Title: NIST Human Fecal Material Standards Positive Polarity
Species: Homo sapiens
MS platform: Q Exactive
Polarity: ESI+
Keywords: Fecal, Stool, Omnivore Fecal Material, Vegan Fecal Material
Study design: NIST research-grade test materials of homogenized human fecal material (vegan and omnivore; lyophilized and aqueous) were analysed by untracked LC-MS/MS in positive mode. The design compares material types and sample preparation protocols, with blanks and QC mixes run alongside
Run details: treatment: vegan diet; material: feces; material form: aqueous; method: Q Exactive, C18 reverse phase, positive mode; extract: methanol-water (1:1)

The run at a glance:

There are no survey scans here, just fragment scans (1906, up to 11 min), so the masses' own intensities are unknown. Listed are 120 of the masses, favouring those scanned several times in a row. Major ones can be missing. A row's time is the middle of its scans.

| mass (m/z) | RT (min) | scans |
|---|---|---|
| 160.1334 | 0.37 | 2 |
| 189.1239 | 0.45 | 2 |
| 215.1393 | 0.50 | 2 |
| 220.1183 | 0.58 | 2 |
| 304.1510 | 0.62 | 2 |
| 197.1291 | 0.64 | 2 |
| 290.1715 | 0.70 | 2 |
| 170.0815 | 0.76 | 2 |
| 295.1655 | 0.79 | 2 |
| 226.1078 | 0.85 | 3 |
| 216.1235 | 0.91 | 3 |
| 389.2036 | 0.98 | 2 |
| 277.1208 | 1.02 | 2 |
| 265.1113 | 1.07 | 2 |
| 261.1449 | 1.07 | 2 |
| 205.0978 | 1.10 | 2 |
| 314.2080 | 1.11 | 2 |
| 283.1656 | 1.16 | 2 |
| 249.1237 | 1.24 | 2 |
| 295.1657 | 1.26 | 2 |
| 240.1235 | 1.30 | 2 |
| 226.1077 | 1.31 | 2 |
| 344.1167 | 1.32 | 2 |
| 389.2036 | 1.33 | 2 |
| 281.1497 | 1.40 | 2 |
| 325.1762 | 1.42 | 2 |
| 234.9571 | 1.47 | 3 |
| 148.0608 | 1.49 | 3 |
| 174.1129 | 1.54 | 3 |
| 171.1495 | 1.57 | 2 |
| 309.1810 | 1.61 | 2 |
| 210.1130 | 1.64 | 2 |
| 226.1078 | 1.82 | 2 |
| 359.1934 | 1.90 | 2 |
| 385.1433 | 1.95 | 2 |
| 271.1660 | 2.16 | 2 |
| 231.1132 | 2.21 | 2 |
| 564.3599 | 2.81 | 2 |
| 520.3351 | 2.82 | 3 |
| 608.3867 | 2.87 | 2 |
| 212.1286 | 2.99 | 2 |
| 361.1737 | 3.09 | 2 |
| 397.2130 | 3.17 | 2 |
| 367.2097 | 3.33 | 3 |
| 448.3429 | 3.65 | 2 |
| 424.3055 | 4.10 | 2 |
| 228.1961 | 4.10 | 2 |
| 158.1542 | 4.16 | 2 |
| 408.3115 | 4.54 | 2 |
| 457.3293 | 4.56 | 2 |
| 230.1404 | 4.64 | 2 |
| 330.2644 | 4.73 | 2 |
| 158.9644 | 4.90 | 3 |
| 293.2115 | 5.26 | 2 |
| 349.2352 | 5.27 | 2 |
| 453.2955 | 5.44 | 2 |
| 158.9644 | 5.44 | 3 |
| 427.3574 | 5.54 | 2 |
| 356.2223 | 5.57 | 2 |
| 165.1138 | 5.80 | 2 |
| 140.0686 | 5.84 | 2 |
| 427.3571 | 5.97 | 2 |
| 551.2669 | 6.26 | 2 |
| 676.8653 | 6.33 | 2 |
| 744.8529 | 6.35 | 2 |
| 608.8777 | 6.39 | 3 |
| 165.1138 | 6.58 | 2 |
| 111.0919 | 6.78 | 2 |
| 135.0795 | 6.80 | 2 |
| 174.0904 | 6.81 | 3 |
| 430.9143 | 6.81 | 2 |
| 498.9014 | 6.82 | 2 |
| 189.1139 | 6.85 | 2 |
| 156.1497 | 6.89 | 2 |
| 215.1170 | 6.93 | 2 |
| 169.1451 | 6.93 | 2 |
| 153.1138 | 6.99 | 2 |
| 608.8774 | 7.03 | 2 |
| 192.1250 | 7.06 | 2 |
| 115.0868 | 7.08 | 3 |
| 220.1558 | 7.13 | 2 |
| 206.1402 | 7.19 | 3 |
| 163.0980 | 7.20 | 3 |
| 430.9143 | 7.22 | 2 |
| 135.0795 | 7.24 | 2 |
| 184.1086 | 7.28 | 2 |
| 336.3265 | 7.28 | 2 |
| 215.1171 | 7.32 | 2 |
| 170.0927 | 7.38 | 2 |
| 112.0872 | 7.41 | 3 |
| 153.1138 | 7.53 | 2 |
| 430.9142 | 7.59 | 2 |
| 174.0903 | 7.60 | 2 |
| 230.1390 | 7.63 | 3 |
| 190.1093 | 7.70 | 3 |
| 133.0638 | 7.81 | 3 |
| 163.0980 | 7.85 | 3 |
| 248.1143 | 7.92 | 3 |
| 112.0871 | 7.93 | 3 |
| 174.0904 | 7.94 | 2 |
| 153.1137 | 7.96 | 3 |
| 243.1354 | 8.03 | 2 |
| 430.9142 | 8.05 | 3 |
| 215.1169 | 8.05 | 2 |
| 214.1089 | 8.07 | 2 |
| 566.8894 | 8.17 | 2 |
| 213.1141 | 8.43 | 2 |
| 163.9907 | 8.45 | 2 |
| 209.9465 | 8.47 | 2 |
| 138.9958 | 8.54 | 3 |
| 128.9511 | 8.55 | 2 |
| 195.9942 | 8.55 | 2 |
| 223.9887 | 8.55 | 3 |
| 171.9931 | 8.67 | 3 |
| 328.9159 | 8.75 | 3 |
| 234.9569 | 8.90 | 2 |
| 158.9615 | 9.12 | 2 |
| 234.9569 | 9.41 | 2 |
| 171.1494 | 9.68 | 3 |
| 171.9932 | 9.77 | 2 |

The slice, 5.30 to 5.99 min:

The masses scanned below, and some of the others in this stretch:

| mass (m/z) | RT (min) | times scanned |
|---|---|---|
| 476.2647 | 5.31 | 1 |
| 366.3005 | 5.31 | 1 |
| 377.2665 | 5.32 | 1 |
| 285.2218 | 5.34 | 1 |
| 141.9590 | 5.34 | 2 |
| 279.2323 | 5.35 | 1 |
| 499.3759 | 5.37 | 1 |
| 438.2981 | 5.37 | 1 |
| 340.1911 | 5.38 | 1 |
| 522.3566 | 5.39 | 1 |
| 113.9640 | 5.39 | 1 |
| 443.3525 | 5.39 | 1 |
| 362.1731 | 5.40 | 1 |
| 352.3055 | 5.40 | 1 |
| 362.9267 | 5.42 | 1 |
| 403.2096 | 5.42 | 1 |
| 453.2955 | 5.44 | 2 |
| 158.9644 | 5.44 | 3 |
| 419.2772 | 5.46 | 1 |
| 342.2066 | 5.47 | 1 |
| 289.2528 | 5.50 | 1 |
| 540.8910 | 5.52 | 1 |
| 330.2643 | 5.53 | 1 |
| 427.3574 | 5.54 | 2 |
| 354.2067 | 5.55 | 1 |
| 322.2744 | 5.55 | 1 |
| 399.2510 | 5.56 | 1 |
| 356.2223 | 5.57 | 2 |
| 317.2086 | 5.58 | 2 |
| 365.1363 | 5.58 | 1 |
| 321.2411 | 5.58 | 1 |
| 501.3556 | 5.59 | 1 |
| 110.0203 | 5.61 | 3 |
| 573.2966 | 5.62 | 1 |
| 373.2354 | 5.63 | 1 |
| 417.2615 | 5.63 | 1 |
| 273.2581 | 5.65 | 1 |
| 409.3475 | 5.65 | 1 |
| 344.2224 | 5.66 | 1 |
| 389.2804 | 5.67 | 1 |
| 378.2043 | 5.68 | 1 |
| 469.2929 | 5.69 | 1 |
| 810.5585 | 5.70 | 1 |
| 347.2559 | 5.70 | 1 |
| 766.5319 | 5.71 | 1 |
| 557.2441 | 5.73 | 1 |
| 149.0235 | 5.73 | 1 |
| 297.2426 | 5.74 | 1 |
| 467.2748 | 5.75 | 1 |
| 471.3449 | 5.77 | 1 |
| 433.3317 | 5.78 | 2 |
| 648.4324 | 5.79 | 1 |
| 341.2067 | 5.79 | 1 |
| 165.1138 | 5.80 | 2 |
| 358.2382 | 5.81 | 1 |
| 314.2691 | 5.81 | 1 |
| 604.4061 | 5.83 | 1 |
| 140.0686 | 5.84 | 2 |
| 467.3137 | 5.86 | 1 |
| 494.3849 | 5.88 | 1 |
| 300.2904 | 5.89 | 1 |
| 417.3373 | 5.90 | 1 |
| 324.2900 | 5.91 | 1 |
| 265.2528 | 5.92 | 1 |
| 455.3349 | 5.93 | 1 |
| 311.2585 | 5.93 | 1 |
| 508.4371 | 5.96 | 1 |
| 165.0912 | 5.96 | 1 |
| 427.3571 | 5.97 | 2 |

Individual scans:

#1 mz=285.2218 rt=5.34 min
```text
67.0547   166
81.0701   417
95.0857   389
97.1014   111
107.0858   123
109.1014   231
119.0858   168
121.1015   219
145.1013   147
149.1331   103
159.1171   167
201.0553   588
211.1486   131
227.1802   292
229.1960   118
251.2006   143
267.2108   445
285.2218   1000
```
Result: Ion formula C20H29O+; adduct and structure open.
Assigned peaks:
  285.2218: precursor
  267.2108: C20H27+
  229.1960: C17H25+
  227.1802: C17H23+
  211.1486: C16H19+
  159.1171: C12H15+
  149.1331: C11H17+
  145.1013: C11H13+
  121.1015: C9H13+
  119.0858: C9H11+
  109.1014: C8H13+
  107.0858: C8H11+
  97.1014: C7H13+
  95.0857: C7H11+
  81.0701: C6H9+
  67.0547: C5H7+

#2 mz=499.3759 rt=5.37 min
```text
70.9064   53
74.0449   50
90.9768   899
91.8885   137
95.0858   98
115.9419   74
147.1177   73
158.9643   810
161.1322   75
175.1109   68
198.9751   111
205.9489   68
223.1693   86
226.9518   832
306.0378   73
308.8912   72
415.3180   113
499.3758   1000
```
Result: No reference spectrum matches. Formula: undetermined. Low-mass fragments fit 147.1177 C11H15+, 95.0858 C7H11+.

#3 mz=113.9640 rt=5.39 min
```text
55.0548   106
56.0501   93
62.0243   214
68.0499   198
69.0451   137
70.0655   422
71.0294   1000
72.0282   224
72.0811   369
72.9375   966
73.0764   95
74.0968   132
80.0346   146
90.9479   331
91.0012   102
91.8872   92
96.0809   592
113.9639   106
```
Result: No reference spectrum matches. Formula: undetermined.

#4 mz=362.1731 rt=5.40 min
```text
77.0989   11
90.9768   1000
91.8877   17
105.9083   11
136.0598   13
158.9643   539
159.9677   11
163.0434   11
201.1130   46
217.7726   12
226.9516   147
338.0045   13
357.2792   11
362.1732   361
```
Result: Ion formula C21H25NNaO3+; adduct and structure open. Another ion of the same compound would help confirm this. Some main peaks are unassigned, so the spectrum may be mixed.

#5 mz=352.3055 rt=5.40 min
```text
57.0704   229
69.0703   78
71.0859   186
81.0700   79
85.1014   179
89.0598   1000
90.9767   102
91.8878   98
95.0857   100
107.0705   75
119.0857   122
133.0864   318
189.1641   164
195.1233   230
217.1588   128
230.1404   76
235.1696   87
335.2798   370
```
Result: Tentatively 2-[2-[2-(2-decoxyethoxy)ethoxy]ethoxy]ethanol, CCCCCCCCCCOCCOCCOCCOCCO or a related isomer (C18H38O5, [M+NH4]+). Likely class: Organooxygen compounds.
Assigned peaks:
  335.2798: C18H39O5+
  195.1233: C8H19O5+
  189.1641: C14H21+
  119.0857: C9H11+
  107.0705: C4H11O3+
  95.0857: C7H11+
  85.1014: C6H13+
  81.0700: C6H9+
  71.0859: C5H11+
  69.0703: C5H9+
  57.0704: C4H9+

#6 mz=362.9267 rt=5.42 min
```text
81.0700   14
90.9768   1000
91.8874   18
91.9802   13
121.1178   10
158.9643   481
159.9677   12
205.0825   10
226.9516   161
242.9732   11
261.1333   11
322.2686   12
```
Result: Likely salt cluster ion.

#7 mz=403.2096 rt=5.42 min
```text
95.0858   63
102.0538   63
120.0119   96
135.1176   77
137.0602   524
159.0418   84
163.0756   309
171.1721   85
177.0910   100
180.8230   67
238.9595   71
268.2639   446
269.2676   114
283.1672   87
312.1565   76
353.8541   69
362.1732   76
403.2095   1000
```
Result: Tentatively Diacetoxy-6-gingerdiol, CCCCCC(CC(CCc1ccc(O)c(OC)c1)OC(C)=O)OC(C)=O or a related isomer (C21H32O6, [M+Na]+). Likely class: Fatty Acyls.
Assigned peaks:
  403.2095: precursor
  312.1565: C16H24O6+•
  283.1672: C17H24NaO2+
  177.0910: C11H13O2+
  163.0756: C10H11O2+
  159.0418: C8H8NaO2+
  137.0602: C8H9O2+
  135.1176: C10H15+
  95.0858: C7H11+

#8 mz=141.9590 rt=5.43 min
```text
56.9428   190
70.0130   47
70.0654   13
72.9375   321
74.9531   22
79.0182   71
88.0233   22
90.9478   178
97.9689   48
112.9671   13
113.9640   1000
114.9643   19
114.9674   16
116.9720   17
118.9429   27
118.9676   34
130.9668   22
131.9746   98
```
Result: Likely inorganic or metal-containing ion.

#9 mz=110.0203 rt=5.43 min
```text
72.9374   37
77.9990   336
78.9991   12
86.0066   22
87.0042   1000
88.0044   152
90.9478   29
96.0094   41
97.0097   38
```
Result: Likely inorganic or metal-containing ion. This scan alone may not settle the call.

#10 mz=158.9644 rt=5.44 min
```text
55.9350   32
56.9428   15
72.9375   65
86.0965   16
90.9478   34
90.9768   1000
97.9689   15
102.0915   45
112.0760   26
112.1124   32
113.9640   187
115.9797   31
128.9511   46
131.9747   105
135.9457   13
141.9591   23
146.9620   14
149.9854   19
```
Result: Likely salt cluster ion.

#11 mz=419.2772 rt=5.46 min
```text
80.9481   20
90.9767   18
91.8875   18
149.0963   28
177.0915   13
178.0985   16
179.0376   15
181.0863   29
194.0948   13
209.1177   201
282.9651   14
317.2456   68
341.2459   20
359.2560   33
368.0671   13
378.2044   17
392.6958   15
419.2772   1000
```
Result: Tentative composition C23H40NaO5+. This scan alone may not settle the call.
Assigned peaks:
  419.2772: precursor
  359.2560: C21H36NaO3+
  341.2459: C21H34NaO2+
  317.2456: C19H34NaO2+
  209.1177: C12H17O3+
  181.0863: C10H13O3+
  177.0915: C11H13O2+
  149.0963: C10H13O+

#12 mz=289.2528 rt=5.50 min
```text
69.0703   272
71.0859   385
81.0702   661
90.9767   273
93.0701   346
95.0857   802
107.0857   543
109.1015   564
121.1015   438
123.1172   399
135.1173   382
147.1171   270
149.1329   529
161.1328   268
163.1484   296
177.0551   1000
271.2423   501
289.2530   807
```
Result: Ion formula C20H33O+; adduct and structure open.
Assigned peaks:
  289.2530: precursor
  271.2423: C20H31+
  163.1484: C12H19+
  161.1328: C12H17+
  149.1329: C11H17+
  147.1171: C11H15+
  135.1173: C10H15+
  123.1172: C9H15+
  121.1015: C9H13+
  109.1015: C8H13+
  107.0857: C8H11+
  95.0857: C7H11+
  93.0701: C7H9+
  81.0702: C6H9+
  71.0859: C5H11+
  69.0703: C5H9+

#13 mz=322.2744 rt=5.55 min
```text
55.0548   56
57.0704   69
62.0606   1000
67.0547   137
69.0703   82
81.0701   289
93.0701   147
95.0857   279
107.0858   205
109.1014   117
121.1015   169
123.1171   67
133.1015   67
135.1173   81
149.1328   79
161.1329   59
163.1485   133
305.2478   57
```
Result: Tentatively the lipid NAE 18:3 (C20H35NO2, [M+H]+).
Assigned peaks:
  305.2478: C20H33O2+
  163.1485: C12H19+
  161.1329: C12H17+
  149.1328: C11H17+
  135.1173: C10H15+
  133.1015: C10H13+
  123.1171: C9H15+
  121.1015: C9H13+
  109.1014: C8H13+
  107.0858: C8H11+
  95.0857: C7H11+
  93.0701: C7H9+
  81.0701: C6H9+
  69.0703: C5H9+
  67.0547: C5H7+
  62.0606: C2H8NO+
  57.0704: C4H9+
  55.0548: C4H7+

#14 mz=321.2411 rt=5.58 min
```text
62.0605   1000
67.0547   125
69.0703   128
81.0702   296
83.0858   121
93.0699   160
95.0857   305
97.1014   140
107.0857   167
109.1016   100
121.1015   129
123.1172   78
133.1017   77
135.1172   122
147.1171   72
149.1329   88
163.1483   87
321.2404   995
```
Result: Ion formula C18H34NaO3+; adduct and structure open.
Structure candidates for C18H34O3 [M+Na]+, most likely first:
  FA 18:1+1O, CCCCCCCCC1OC1CCCCCCCC(=O)O, p=0.28
  something else, p=0.72
Assigned peaks:
  321.2404: precursor
  163.1483: C12H19+
  149.1329: C11H17+
  147.1171: C11H15+
  135.1172: C10H15+
  133.1017: C10H13+
  123.1172: C9H15+
  121.1015: C9H13+
  109.1016: C8H13+
  107.0857: C8H11+
  97.1014: C7H13+
  95.0857: C7H11+
  93.0699: C7H9+
  83.0858: C6H11+
  81.0702: C6H9+
  69.0703: C5H9+
  67.0547: C5H7+

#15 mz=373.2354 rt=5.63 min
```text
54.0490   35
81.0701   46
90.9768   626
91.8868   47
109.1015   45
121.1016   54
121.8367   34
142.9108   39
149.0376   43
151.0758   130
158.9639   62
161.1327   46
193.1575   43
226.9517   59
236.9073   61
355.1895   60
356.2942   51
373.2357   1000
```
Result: Ion formula C21H34NaO4+; adduct and structure open. Another ion of the same compound would help confirm this.

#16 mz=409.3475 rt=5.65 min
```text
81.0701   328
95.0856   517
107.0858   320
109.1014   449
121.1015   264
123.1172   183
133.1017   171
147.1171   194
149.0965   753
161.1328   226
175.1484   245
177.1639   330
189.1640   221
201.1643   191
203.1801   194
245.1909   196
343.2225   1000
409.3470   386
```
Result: Tentative composition C29H45O+. Another ion of the same compound would help confirm this.
Assigned peaks:
  409.3470: precursor
  245.1909: C17H25O+
  203.1801: C15H23+
  201.1643: C15H21+
  189.1640: C14H21+
  177.1639: C13H21+
  175.1484: C13H19+
  161.1328: C12H17+
  149.0965: C10H13O+
  147.1171: C11H15+
  133.1017: C10H13+
  123.1172: C9H15+
  121.1015: C9H13+
  109.1014: C8H13+
  107.0858: C8H11+
  95.0856: C7H11+
  81.0701: C6H9+

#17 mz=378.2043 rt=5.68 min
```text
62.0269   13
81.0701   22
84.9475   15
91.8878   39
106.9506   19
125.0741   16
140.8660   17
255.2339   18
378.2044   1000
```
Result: Ion formula C22H29NNaO3+; adduct and structure open. Another ion of the same compound would help confirm this.

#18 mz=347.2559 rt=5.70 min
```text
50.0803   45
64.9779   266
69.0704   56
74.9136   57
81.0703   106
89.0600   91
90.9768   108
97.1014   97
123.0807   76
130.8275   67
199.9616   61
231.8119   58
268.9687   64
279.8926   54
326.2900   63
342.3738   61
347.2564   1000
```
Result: Tentative composition C20H36NaO3+. Another ion of the same compound would help confirm this.

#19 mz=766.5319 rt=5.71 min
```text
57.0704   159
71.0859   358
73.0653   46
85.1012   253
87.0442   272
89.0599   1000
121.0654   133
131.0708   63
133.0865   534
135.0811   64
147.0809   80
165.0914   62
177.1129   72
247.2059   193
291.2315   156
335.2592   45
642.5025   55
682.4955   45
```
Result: Tentatively CCCCCCCCCc1ccc(OCCOCCOCCOCCOCCOCCOCCOCCOCCOCCOCCOCCO)cc1 or a related isomer (C39H72O13, [M+NH4]+). Likely class: Phenol ethers.
Structure candidates for C39H72O13 [M+NH4]+, most likely first:
  CCCCCCCCCc1ccc(OCCOCCOCCOCCOCCOCCOCCOCCOCCOCCOCCOCCO)cc1, p=0.34
  CCCCCCC(C)(C)c1ccc(OCCOCCOCCOCCOCCOCCOCCOCCOCCOCCOCCOCCO)cc1, p=0.10
  CCC(C)CCC(CC)c1ccc(OCCOCCOCCOCCOCCOCCOCCOCCOCCOCCOCCOCCO)cc1, p=0.06
  CCCCC(CCCC)c1ccc(OCCOCCOCCOCCOCCOCCOCCOCCOCCOCCOCCOCCO)cc1, p=0.03
  something else, p=0.47
Assigned peaks:
  335.2592: C21H35O3+
  247.2059: C17H27O+
  177.1129: C8H17O4+
  165.0914: C10H13O2+
  147.0809: C10H11O+
  135.0811: C9H11O+
  133.0865: C6H13O3+
  131.0708: C6H11O3+
  121.0654: C8H9O+
  89.0599: C4H9O2+
  87.0442: C4H7O2+
  85.1012: C6H13+
  73.0653: C4H9O+
  71.0859: C5H11+
  57.0704: C4H9+

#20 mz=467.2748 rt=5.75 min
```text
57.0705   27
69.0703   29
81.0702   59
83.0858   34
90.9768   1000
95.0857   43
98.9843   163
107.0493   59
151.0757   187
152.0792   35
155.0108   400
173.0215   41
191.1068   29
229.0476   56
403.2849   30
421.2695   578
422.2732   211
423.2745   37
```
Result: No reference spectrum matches. Formula: undetermined. Precursor loses CH2O2 to 421.2695. Low-mass fragments fit 151.0757 C9H11O2+, 107.0493 C7H7O+, 81.0702 C6H9+.

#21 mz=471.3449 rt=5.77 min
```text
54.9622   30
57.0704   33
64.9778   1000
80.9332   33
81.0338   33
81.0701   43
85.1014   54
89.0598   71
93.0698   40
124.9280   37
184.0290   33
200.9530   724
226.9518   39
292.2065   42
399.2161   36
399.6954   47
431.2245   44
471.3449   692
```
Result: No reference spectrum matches. Formula: undetermined. Low-mass fragments fit 89.0598 C4H9O2+, 85.1014 C6H13+.

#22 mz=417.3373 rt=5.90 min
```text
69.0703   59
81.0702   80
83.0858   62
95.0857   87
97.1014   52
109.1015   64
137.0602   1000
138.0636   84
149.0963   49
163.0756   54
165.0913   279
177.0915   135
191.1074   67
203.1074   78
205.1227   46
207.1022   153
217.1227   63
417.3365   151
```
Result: Ion formula C27H45O3+; adduct and structure open.
Assigned peaks:
  417.3365: precursor
  217.1227: C14H17O2+
  207.1022: C12H15O3+
  205.1227: C13H17O2+
  203.1074: C13H15O2+
  191.1074: C12H15O2+
  177.0915: C11H13O2+
  165.0913: C10H13O2+
  163.0756: C10H11O2+
  149.0963: C10H13O+
  137.0602: C8H9O2+
  109.1015: C8H13+
  97.1014: C7H13+
  95.0857: C7H11+
  83.0858: C6H11+
  81.0702: C6H9+
  69.0703: C5H9+

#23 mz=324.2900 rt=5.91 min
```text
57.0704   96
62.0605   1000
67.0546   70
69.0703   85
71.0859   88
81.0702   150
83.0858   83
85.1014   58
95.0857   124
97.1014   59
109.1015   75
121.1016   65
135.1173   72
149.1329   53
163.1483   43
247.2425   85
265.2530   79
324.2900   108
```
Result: Probably NAE 18:2, C20H37NO2, as [M+H]+.
Assigned peaks:
  324.2900: precursor
  265.2530: C18H33O+
  247.2425: C18H31+
  163.1483: C12H19+
  149.1329: C11H17+
  135.1173: C10H15+
  121.1016: C9H13+
  109.1015: C8H13+
  97.1014: C7H13+
  95.0857: C7H11+
  85.1014: C6H13+
  83.0858: C6H11+
  81.0702: C6H9+
  71.0859: C5H11+
  69.0703: C5H9+
  67.0546: C5H7+
  62.0605: C2H8NO+
  57.0704: C4H9+

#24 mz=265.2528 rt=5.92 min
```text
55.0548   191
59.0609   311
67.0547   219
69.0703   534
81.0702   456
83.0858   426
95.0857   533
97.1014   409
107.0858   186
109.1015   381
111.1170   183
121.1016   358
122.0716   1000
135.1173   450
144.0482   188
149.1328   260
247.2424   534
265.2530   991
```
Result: Ion formula C18H33O+; adduct and structure open. Likely class: Fatty Acyls.
Assigned peaks:
  265.2530: precursor
  247.2424: C18H31+
  149.1328: C11H17+
  135.1173: C10H15+
  121.1016: C9H13+
  111.1170: C8H15+
  109.1015: C8H13+
  107.0858: C8H11+
  97.1014: C7H13+
  95.0857: C7H11+
  83.0858: C6H11+
  81.0702: C6H9+
  69.0703: C5H9+
  67.0547: C5H7+
  55.0548: C4H7+

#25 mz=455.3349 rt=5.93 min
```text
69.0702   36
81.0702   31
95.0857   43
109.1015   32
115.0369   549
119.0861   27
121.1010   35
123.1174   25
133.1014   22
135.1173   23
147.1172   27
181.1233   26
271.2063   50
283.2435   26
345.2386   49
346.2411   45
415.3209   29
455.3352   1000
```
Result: Likely formula C24H48O6 ([M+Na]+, ion C24H48NaO6+). Likely class: Fatty Acyls. This scan alone may not settle the call.
Assigned peaks:
  455.3352: precursor
  283.2435: C21H31+
  181.1233: C11H17O2+
  147.1172: C11H15+
  135.1173: C10H15+
  133.1014: C10H13+
  123.1174: C9H15+
  121.1010: C9H13+
  119.0861: C9H11+
  115.0369: C3H8NaO3+
  109.1015: C8H13+
  95.0857: C7H11+
  81.0702: C6H9+
  69.0702: C5H9+

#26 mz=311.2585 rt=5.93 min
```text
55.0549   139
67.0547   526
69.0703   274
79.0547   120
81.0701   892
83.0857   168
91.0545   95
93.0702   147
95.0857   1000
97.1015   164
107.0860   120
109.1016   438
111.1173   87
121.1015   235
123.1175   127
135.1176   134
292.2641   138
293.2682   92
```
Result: Ion formula C19H35O3+; adduct and structure open. Likely class: Fatty Acyls.
Assigned peaks:
  135.1176: C10H15+
  123.1175: C9H15+
  121.1015: C9H13+
  111.1173: C8H15+
  109.1016: C8H13+
  107.0860: C8H11+
  97.1015: C7H13+
  95.0857: C7H11+
  93.0702: C7H9+
  91.0545: C7H7+
  83.0857: C6H11+
  81.0701: C6H9+
  79.0547: C6H7+
  69.0703: C5H9+
  67.0547: C5H7+
  55.0549: C4H7+

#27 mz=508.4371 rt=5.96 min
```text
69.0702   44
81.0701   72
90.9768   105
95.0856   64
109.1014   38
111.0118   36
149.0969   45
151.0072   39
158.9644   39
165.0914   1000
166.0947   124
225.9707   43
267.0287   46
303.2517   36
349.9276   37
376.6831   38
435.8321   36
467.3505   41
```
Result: Tentative composition C31H58NO4+. This scan alone may not settle the call.
Assigned peaks:
  165.0914: C10H13O2+
  149.0969: C10H13O+
  95.0856: C7H11+
  81.0701: C6H9+
  69.0702: C5H9+

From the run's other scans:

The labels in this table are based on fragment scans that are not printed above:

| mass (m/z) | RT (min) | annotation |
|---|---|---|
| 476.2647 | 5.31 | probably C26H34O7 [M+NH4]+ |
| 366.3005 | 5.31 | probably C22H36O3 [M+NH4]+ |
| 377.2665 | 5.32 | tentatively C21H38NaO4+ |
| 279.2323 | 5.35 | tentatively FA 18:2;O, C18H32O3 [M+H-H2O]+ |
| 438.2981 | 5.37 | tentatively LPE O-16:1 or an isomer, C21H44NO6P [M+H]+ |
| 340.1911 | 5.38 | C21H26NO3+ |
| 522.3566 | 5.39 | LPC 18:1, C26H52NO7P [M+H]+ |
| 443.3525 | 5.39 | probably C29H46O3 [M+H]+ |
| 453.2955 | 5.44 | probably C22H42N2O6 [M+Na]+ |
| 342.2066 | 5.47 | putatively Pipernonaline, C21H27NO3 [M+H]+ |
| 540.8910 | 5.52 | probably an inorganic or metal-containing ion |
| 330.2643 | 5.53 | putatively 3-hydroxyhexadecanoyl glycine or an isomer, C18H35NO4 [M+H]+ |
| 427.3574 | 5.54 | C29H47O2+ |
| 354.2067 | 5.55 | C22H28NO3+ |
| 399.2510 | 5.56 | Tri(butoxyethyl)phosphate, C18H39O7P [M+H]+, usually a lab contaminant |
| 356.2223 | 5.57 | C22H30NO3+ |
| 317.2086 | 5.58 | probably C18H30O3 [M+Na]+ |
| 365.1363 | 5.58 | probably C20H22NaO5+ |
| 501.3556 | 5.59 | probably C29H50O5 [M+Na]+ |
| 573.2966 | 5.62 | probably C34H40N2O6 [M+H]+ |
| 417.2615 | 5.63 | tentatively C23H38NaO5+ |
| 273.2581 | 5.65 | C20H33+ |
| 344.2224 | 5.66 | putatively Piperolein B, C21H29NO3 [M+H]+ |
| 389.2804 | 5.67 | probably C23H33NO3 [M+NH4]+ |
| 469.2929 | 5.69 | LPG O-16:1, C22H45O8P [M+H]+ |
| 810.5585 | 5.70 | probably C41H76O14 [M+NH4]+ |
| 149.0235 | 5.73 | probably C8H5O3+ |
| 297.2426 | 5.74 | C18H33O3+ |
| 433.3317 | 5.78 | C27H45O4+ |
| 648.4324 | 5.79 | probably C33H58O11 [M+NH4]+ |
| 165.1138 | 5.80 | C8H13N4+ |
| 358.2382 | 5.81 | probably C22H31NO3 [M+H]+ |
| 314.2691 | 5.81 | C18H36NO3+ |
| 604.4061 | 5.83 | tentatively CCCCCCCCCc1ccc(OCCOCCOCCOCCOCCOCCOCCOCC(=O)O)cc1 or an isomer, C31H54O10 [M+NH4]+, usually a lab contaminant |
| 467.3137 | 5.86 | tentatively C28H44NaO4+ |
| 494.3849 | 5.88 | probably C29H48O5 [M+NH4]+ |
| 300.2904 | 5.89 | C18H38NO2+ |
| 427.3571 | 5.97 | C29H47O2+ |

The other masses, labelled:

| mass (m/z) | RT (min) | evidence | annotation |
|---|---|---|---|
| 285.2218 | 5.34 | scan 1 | C20H29O+ |
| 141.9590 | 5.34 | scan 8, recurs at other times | probably an inorganic or metal-containing ion (perhaps background, or a peak's tail) |
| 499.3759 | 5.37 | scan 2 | no label |
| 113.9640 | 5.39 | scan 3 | no label |
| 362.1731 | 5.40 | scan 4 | probably C21H25NNaO3+ (the spectrum may be mixed) |
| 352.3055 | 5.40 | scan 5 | tentatively 2-[2-[2-(2-decoxyethoxy)ethoxy]ethoxy]ethanol or an isomer, C18H38O5 [M+NH4]+, usually a lab contaminant |
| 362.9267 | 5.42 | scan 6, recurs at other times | probably a salt cluster ion (perhaps background, or a peak's tail) |
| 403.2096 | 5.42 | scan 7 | tentatively Diacetoxy-6-gingerdiol or an isomer, C21H32O6 [M+Na]+ |
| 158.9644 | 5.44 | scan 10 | probably a salt cluster ion |
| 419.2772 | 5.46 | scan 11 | tentatively C23H40NaO5+ |
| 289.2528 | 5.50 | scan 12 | C20H33O+ |
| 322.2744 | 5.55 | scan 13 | tentatively NAE 18:3, C20H35NO2 [M+H]+ |
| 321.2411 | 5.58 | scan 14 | C18H34NaO3+ |
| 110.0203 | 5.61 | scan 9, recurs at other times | probably an inorganic or metal-containing ion (perhaps background, or a peak's tail) |
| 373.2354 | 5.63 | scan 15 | probably C21H34NaO4+ |
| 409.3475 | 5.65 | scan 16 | tentatively C29H45O+ |
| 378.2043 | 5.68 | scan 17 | probably C22H29NNaO3+ |
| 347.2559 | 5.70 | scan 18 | tentatively C20H36NaO3+ |
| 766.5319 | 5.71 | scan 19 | tentatively CCCCCCCCCc1ccc(OCCOCCOCCOCCOCCOCCOCCOCCOCCOCCOCCOCCO)cc1 or an isomer, C39H72O13 [M+NH4]+, usually a lab contaminant |
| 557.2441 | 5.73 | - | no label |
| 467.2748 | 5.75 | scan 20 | no label |
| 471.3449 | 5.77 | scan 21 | no label |
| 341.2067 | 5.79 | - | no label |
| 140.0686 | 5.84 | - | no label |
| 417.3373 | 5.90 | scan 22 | C27H45O3+ |
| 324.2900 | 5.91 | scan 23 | likely NAE 18:2, C20H37NO2 [M+H]+ |
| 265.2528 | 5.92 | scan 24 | C18H33O+ |
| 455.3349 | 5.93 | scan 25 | probably C24H48O6 [M+Na]+ |
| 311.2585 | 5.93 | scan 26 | C19H35O3+ |
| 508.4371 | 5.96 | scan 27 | tentatively C31H58NO4+ |
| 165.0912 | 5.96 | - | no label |